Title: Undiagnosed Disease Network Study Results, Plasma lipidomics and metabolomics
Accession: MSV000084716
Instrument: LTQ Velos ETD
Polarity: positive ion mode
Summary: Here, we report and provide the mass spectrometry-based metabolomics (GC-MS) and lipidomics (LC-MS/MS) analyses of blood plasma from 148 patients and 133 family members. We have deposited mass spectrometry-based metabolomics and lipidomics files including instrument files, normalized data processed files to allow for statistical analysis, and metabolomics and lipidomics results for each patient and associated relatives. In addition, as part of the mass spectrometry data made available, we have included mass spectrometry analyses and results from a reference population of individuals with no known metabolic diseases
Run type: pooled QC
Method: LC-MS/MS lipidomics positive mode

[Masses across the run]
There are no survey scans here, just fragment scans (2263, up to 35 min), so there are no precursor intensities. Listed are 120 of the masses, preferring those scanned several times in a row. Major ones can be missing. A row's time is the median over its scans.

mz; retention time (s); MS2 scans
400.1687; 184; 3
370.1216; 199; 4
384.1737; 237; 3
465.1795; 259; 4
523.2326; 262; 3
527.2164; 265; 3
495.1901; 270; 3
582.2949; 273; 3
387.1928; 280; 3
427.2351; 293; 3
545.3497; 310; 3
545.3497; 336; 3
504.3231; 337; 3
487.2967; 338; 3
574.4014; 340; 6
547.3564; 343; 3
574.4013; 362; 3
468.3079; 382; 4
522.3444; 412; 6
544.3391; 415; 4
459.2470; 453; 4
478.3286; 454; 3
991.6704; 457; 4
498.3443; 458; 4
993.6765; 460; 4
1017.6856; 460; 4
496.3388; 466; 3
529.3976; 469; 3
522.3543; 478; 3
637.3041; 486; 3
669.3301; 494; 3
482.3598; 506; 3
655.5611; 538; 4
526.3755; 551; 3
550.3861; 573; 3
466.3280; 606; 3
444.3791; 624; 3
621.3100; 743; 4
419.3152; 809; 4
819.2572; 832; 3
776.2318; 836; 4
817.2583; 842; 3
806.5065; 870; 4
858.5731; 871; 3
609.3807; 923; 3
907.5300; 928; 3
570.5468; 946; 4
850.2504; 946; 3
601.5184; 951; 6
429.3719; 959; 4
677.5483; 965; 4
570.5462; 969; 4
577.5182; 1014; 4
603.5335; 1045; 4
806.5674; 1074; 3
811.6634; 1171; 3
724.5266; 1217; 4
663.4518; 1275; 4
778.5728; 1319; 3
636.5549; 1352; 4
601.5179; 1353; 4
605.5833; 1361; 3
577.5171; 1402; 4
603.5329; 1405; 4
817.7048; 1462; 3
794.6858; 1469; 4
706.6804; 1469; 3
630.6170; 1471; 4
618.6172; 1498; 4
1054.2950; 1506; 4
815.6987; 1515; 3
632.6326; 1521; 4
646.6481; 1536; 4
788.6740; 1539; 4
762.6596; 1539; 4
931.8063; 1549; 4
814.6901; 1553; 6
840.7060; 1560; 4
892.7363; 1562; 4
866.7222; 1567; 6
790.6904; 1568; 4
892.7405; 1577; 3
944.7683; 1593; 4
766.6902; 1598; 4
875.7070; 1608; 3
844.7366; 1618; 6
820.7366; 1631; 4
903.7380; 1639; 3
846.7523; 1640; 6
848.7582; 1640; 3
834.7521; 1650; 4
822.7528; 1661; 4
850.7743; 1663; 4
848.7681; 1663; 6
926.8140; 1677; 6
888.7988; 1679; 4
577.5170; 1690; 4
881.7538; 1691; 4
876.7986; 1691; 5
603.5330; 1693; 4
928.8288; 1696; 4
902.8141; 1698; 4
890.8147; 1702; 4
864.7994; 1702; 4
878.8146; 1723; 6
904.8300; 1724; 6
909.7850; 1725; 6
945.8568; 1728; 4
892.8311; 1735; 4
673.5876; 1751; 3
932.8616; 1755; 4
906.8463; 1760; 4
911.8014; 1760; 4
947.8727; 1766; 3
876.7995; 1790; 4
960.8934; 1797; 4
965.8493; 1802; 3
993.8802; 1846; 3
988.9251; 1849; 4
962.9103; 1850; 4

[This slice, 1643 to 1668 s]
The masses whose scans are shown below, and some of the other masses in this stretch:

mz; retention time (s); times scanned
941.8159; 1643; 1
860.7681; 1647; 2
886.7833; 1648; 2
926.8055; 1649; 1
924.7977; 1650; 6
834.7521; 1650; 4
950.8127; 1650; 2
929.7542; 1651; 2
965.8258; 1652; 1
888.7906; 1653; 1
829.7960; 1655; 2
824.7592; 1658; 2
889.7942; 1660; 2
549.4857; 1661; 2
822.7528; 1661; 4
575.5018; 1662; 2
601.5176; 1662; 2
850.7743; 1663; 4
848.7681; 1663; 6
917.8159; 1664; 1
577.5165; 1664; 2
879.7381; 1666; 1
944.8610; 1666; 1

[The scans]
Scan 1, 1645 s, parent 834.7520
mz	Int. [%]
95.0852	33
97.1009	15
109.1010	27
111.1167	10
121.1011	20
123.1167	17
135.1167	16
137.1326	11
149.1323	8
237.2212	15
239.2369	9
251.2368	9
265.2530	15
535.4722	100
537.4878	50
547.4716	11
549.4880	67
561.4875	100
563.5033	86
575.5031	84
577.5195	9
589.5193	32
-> Lipid: TG 49:2 (C52H96O6, [M+NH4]+). Sum composition; the individual chains are not resolved.
Peak formulas, by exact mass:
- 589.5193 C38H69O4+
- 577.5195 C37H69O4+
- 575.5031 C37H67O4+
- 563.5033 C36H67O4+
- 561.4875 C36H65O4+
- 549.4880 C35H65O4+
- 547.4716 C35H63O4+
- 537.4878 C34H65O4+
- 535.4722 C34H63O4+
- 265.2530 C18H33O+
- 251.2368 C17H31O+
- 239.2369 C16H31O+
- 237.2212 C16H29O+
- 149.1323 C11H17+
- 137.1326 C10H17+
- 135.1167 C10H15+
- 123.1167 C9H15+
- 121.1011 C9H13+
- 111.1167 C8H15+
- 109.1010 C8H13+
- 97.1009 C7H13+
- 95.0852 C7H11+

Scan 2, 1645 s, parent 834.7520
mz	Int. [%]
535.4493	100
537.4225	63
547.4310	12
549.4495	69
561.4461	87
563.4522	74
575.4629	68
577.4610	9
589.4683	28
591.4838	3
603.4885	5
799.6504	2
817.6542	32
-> Best ion formula, uncertain: C52H100NO6+. A better scan would help confirm this. Some main peaks are unassigned, so the spectrum may be mixed.

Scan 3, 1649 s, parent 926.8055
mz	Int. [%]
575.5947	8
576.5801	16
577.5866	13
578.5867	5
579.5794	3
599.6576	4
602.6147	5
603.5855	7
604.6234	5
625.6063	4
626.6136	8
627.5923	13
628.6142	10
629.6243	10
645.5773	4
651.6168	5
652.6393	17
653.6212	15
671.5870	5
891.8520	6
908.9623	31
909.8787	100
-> Ion formula C59H106NO6+; adduct and structure open. The selected precursor is its M+2 isotope peak.

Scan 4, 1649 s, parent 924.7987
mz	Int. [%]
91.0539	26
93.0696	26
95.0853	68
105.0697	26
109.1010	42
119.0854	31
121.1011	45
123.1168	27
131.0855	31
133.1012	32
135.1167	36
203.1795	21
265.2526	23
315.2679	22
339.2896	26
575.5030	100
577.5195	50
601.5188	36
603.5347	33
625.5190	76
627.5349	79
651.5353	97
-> Lipid: TG 56:6 (C59H102O6, [M+NH4]+).
Peak formulas, by exact mass:
- 651.5353 C43H71O4+
- 627.5349 C41H71O4+
- 625.5190 C41H69O4+
- 603.5347 C39H71O4+
- 601.5188 C39H69O4+
- 577.5195 C37H69O4+
- 575.5030 C37H67O4+
- 339.2896 C21H39O3+
- 315.2679 C22H35O+
- 265.2526 C18H33O+
- 203.1795 C15H23+
- 135.1167 C10H15+
- 133.1012 C10H13+
- 131.0855 C10H11+
- 123.1168 C9H15+
- 121.1011 C9H13+
- 119.0854 C9H11+
- 109.1010 C8H13+
- 105.0697 C8H9+
- 95.0853 C7H11+
- 93.0696 C7H9+
- 91.0539 C7H7+

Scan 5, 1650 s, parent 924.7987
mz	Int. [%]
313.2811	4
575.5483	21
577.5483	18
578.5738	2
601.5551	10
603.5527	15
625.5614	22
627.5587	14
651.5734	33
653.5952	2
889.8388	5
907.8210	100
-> Best ion formula, uncertain: C59H106NO6+.

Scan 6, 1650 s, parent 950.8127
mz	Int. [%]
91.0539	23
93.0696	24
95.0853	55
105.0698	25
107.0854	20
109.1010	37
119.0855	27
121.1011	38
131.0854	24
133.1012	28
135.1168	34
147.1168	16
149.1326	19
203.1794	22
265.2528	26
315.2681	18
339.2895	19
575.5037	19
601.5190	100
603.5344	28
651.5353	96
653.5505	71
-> Level 3: TG 58:7 | C61H104O6 | [M+NH4]+.
Peak formulas, by exact mass:
- 653.5505 C43H73O4+
- 651.5353 C43H71O4+
- 603.5344 C39H71O4+
- 601.5190 C39H69O4+
- 575.5037 C37H67O4+
- 339.2895 C21H39O3+
- 315.2681 C22H35O+
- 265.2528 C18H33O+
- 203.1794 C15H23+
- 149.1326 C11H17+
- 147.1168 C11H15+
- 135.1168 C10H15+
- 133.1012 C10H13+
- 131.0854 C10H11+
- 121.1011 C9H13+
- 119.0855 C9H11+
- 109.1010 C8H13+
- 107.0854 C8H11+
- 105.0698 C8H9+
- 95.0853 C7H11+
- 93.0696 C7H9+
- 91.0539 C7H7+

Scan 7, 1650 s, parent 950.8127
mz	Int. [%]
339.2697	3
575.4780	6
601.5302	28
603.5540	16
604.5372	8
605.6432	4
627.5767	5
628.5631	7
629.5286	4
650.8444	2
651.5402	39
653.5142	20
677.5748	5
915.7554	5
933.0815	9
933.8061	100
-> Best ion formula, uncertain: C61H108NO6+.

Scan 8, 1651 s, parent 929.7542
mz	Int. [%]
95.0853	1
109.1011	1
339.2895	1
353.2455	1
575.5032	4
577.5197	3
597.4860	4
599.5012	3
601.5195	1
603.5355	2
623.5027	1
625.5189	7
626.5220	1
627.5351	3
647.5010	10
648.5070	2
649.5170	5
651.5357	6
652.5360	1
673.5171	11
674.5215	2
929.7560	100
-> Elutes with scan 4, and the two masses fit one molecule, C59H102O6, as [M+NH4]+ there and [M+Na]+ here. That would make the ion C59H102NaO6+.
Peak formulas, by exact mass:
- 929.7560 C59H102NaO6+ precursor
- 673.5171 C43H70NaO4+
- 651.5357 C43H71O4+
- 627.5351 C41H71O4+
- 603.5355 C39H71O4+
- 601.5195 C39H69O4+
- 577.5197 C37H69O4+
- 353.2455 C22H34NaO2+
- 339.2895 C21H39O3+
- 109.1011 C8H13+
- 95.0853 C7H11+

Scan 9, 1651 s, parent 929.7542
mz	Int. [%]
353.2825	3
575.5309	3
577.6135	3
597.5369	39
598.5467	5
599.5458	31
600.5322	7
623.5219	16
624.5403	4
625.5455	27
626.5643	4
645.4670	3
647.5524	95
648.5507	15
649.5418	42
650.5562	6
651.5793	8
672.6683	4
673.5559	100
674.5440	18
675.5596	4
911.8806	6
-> Elutes with scan 4, and the two masses fit one molecule, C59H102O6, as [M+NH4]+ there and [M+Na]+ here. So this ion is probably C59H102NaO6+.
Peak formulas, by exact mass:
- 673.5559 C46H73O3+
- 649.5418 C40H73O6+

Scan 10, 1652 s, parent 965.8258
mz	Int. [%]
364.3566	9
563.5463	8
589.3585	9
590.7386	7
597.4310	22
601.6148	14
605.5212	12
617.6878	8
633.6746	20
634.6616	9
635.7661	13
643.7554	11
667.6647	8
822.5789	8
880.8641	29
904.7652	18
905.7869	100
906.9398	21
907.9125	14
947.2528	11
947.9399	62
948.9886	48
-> Best ion formula, uncertain: C61H109N2O6+. This ion alone may not settle the call.

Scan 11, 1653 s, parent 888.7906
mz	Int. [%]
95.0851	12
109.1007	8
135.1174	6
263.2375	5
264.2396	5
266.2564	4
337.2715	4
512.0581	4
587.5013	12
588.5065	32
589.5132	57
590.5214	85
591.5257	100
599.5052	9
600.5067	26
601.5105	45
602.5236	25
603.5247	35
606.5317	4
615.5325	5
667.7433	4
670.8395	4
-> Ion formula C56H104NO6+; adduct and structure open. The selected precursor is its M+2 isotope peak.

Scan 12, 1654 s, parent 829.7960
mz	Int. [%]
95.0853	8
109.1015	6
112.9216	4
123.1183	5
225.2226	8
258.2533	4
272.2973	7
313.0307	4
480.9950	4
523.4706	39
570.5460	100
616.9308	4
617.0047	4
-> By mass alone: 109.1015 C8H13+, 95.0853 C7H11+.

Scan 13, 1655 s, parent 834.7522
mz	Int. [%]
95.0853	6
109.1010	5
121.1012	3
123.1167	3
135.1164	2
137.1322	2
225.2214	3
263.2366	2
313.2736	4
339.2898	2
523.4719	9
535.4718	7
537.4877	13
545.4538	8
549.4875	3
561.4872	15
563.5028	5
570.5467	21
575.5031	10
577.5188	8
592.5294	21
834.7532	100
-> Ion formula C52H100NO6+; adduct and structure open. (p = 0.99).
Peak formulas, by exact mass:
- 834.7532 C52H100NO6+ precursor
- 592.5294 C37H70NO4+
- 577.5188 C37H69O4+
- 575.5031 C37H67O4+
- 570.5467 C35H72NO4+
- 563.5028 C36H67O4+
- 561.4872 C36H65O4+
- 549.4875 C35H65O4+
- 537.4877 C34H65O4+
- 535.4718 C34H63O4+
- 523.4719 C33H63O4+
- 339.2898 C21H39O3+
- 313.2736 C19H37O3+
- 263.2366 C18H31O+
- 225.2214 C15H29O+
- 137.1322 C10H17+
- 135.1164 C10H15+
- 123.1167 C9H15+
- 121.1012 C9H13+
- 109.1010 C8H13+
- 95.0853 C7H11+

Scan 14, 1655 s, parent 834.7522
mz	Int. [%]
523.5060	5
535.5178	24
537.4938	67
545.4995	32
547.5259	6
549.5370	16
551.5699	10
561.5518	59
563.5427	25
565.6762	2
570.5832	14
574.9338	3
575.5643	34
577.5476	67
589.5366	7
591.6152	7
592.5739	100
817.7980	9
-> Best ion formula, uncertain: C52H100NO6+.

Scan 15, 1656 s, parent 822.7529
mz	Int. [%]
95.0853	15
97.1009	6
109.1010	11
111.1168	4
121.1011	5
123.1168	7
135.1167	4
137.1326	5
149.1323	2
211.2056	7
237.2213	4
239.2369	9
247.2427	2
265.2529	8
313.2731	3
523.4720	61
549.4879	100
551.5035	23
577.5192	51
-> triacylglycerol; TG 48:1; C51H96O6; [M+NH4]+.
Peak formulas, by exact mass:
- 577.5192 C37H69O4+
- 551.5035 C35H67O4+
- 549.4879 C35H65O4+
- 523.4720 C33H63O4+
- 265.2529 C18H33O+
- 239.2369 C16H31O+
- 211.2056 C14H27O+
- 137.1326 C10H17+
- 135.1167 C10H15+
- 123.1168 C9H15+
- 121.1011 C9H13+
- 111.1168 C8H15+
- 109.1010 C8H13+
- 97.1009 C7H13+
- 95.0853 C7H11+

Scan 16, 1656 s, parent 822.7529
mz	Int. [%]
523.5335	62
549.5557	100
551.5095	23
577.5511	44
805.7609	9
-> Best ion formula, uncertain: C51H100NO6+. A better scan would help confirm this.

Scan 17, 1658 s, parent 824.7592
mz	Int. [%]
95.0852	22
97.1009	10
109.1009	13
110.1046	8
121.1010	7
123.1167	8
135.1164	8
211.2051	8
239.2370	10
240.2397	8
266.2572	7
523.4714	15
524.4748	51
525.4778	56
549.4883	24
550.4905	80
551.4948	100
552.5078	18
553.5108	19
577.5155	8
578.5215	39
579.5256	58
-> Best ion formula, uncertain: C51H100NO6+. The selected precursor is its M+2 isotope peak.

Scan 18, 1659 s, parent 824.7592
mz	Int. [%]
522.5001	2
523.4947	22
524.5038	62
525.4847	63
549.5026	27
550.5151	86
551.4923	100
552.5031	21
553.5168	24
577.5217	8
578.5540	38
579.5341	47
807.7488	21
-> Ion formula C51H100NO6+; adduct and structure open. The selected precursor is its M+2 isotope peak.

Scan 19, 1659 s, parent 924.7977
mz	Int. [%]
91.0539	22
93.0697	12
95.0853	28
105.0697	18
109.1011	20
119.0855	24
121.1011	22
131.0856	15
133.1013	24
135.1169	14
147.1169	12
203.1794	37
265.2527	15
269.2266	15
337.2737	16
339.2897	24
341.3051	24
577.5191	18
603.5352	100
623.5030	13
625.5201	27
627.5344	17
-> Lipid: TG 56:6 (C59H102O6, [M+NH4]+).
Peak formulas, by exact mass:
- 627.5344 C41H71O4+
- 625.5201 C41H69O4+
- 623.5030 C41H67O4+
- 603.5352 C39H71O4+
- 577.5191 C37H69O4+
- 341.3051 C21H41O3+
- 339.2897 C21H39O3+
- 337.2737 C21H37O3+
- 269.2266 C20H29+
- 265.2527 C18H33O+
- 203.1794 C15H23+
- 147.1169 C11H15+
- 135.1169 C10H15+
- 133.1013 C10H13+
- 131.0856 C10H11+
- 121.1011 C9H13+
- 119.0855 C9H11+
- 109.1011 C8H13+
- 105.0697 C8H9+
- 95.0853 C7H11+
- 93.0697 C7H9+
- 91.0539 C7H7+

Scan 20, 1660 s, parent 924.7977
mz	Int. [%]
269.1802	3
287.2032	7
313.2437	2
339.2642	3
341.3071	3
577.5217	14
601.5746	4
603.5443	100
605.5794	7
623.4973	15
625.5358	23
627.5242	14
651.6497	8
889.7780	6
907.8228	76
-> Best ion formula, uncertain: C59H106NO6+. (p = 0.64).
Peak formulas, by exact mass:
- 627.5242 C40H69NO4+•
- 601.5746 C37H77O5+
- 577.5217 C40H67NO+•

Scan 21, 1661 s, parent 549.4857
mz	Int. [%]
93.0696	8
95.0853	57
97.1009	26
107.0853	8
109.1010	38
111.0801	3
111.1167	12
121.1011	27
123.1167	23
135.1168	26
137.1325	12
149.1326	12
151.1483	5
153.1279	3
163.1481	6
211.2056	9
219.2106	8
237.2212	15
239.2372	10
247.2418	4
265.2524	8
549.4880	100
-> Ion formula C35H65O4+; adduct and structure open. (p = 0.99). Class: Glycerolipids.
Peak formulas, by exact mass:
- 549.4880 C35H65O4+ precursor
- 265.2524 C18H33O+
- 247.2418 C18H31+
- 239.2372 C16H31O+
- 237.2212 C16H29O+
- 219.2106 C16H27+
- 211.2056 C14H27O+
- 163.1481 C12H19+
- 153.1279 C10H17O+
- 151.1483 C11H19+
- 149.1326 C11H17+
- 137.1325 C10H17+
- 135.1168 C10H15+
- 123.1167 C9H15+
- 121.1011 C9H13+
- 111.1167 C8H15+
- 111.0801 C7H11O+
- 109.1010 C8H13+
- 107.0853 C8H11+
- 97.1009 C7H13+
- 95.0853 C7H11+
- 93.0696 C7H9+

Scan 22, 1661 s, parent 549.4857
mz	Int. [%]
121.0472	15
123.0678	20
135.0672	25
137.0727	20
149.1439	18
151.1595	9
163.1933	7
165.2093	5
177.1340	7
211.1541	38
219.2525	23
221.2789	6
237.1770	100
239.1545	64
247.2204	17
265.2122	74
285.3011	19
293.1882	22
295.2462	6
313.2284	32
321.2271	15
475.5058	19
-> Ion formula C35H65O4+; adduct and structure open. A better scan would help confirm this. Some main peaks are unassigned, so the spectrum may be mixed.

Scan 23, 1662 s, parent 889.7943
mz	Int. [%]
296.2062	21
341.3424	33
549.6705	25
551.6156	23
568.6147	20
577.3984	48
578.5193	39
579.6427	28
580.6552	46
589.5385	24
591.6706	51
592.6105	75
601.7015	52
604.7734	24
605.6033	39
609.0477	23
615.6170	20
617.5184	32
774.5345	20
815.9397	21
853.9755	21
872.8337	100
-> Best ion formula, uncertain: C55H105N2O6+. This ion alone may not settle the call.

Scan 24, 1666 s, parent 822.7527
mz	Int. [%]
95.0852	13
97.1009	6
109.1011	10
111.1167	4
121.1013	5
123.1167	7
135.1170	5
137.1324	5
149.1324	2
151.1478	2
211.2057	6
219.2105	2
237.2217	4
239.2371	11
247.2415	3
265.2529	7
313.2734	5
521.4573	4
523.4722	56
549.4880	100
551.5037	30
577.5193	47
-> [M+NH4]+ of TG 48:1, C51H96O6 (rule-based lipid annotation).
Peak formulas, by exact mass:
- 577.5193 C37H69O4+
- 551.5037 C35H67O4+
- 549.4880 C35H65O4+
- 523.4722 C33H63O4+
- 313.2734 C19H37O3+
- 265.2529 C18H33O+
- 239.2371 C16H31O+
- 237.2217 C16H29O+
- 211.2057 C14H27O+
- 137.1324 C10H17+
- 135.1170 C10H15+
- 123.1167 C9H15+
- 121.1013 C9H13+
- 111.1167 C8H15+
- 109.1011 C8H13+
- 97.1009 C7H13+
- 95.0852 C7H11+

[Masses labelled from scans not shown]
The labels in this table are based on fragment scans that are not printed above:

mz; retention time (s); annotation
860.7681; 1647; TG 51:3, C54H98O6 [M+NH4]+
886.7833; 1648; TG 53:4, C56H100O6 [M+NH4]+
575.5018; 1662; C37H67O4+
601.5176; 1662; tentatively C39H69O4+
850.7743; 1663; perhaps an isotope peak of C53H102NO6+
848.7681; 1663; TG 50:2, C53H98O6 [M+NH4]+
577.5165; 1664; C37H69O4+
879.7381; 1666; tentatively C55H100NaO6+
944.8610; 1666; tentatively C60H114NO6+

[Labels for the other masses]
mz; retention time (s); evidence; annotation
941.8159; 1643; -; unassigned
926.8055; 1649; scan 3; perhaps an isotope peak of C59H106NO6+
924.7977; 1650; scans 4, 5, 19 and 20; TG 56:6, C59H102O6 [M+NH4]+
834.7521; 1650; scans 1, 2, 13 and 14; TG 49:2, C52H96O6 [M+NH4]+
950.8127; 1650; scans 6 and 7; TG 58:7, C61H104O6 [M+NH4]+
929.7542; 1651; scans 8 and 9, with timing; probably [M+Na]+ of the molecule that gives 924.7977 (TG 56:6)
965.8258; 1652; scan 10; tentatively C61H109N2O6+
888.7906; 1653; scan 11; perhaps an isotope peak of C56H104NO6+
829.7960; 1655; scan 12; unassigned
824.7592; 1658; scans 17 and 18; perhaps an isotope peak of C51H100NO6+
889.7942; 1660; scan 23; tentatively C55H105N2O6+
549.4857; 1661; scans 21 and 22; C35H65O4+
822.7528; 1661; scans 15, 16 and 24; TG 48:1, C51H96O6 [M+NH4]+
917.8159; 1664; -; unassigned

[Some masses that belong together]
- At 1650 s, 2 masses probably come from one molecule, TG 56:6 (C59H102O6): 924.7977 [M+NH4]+ and 929.7542 [M+Na]+.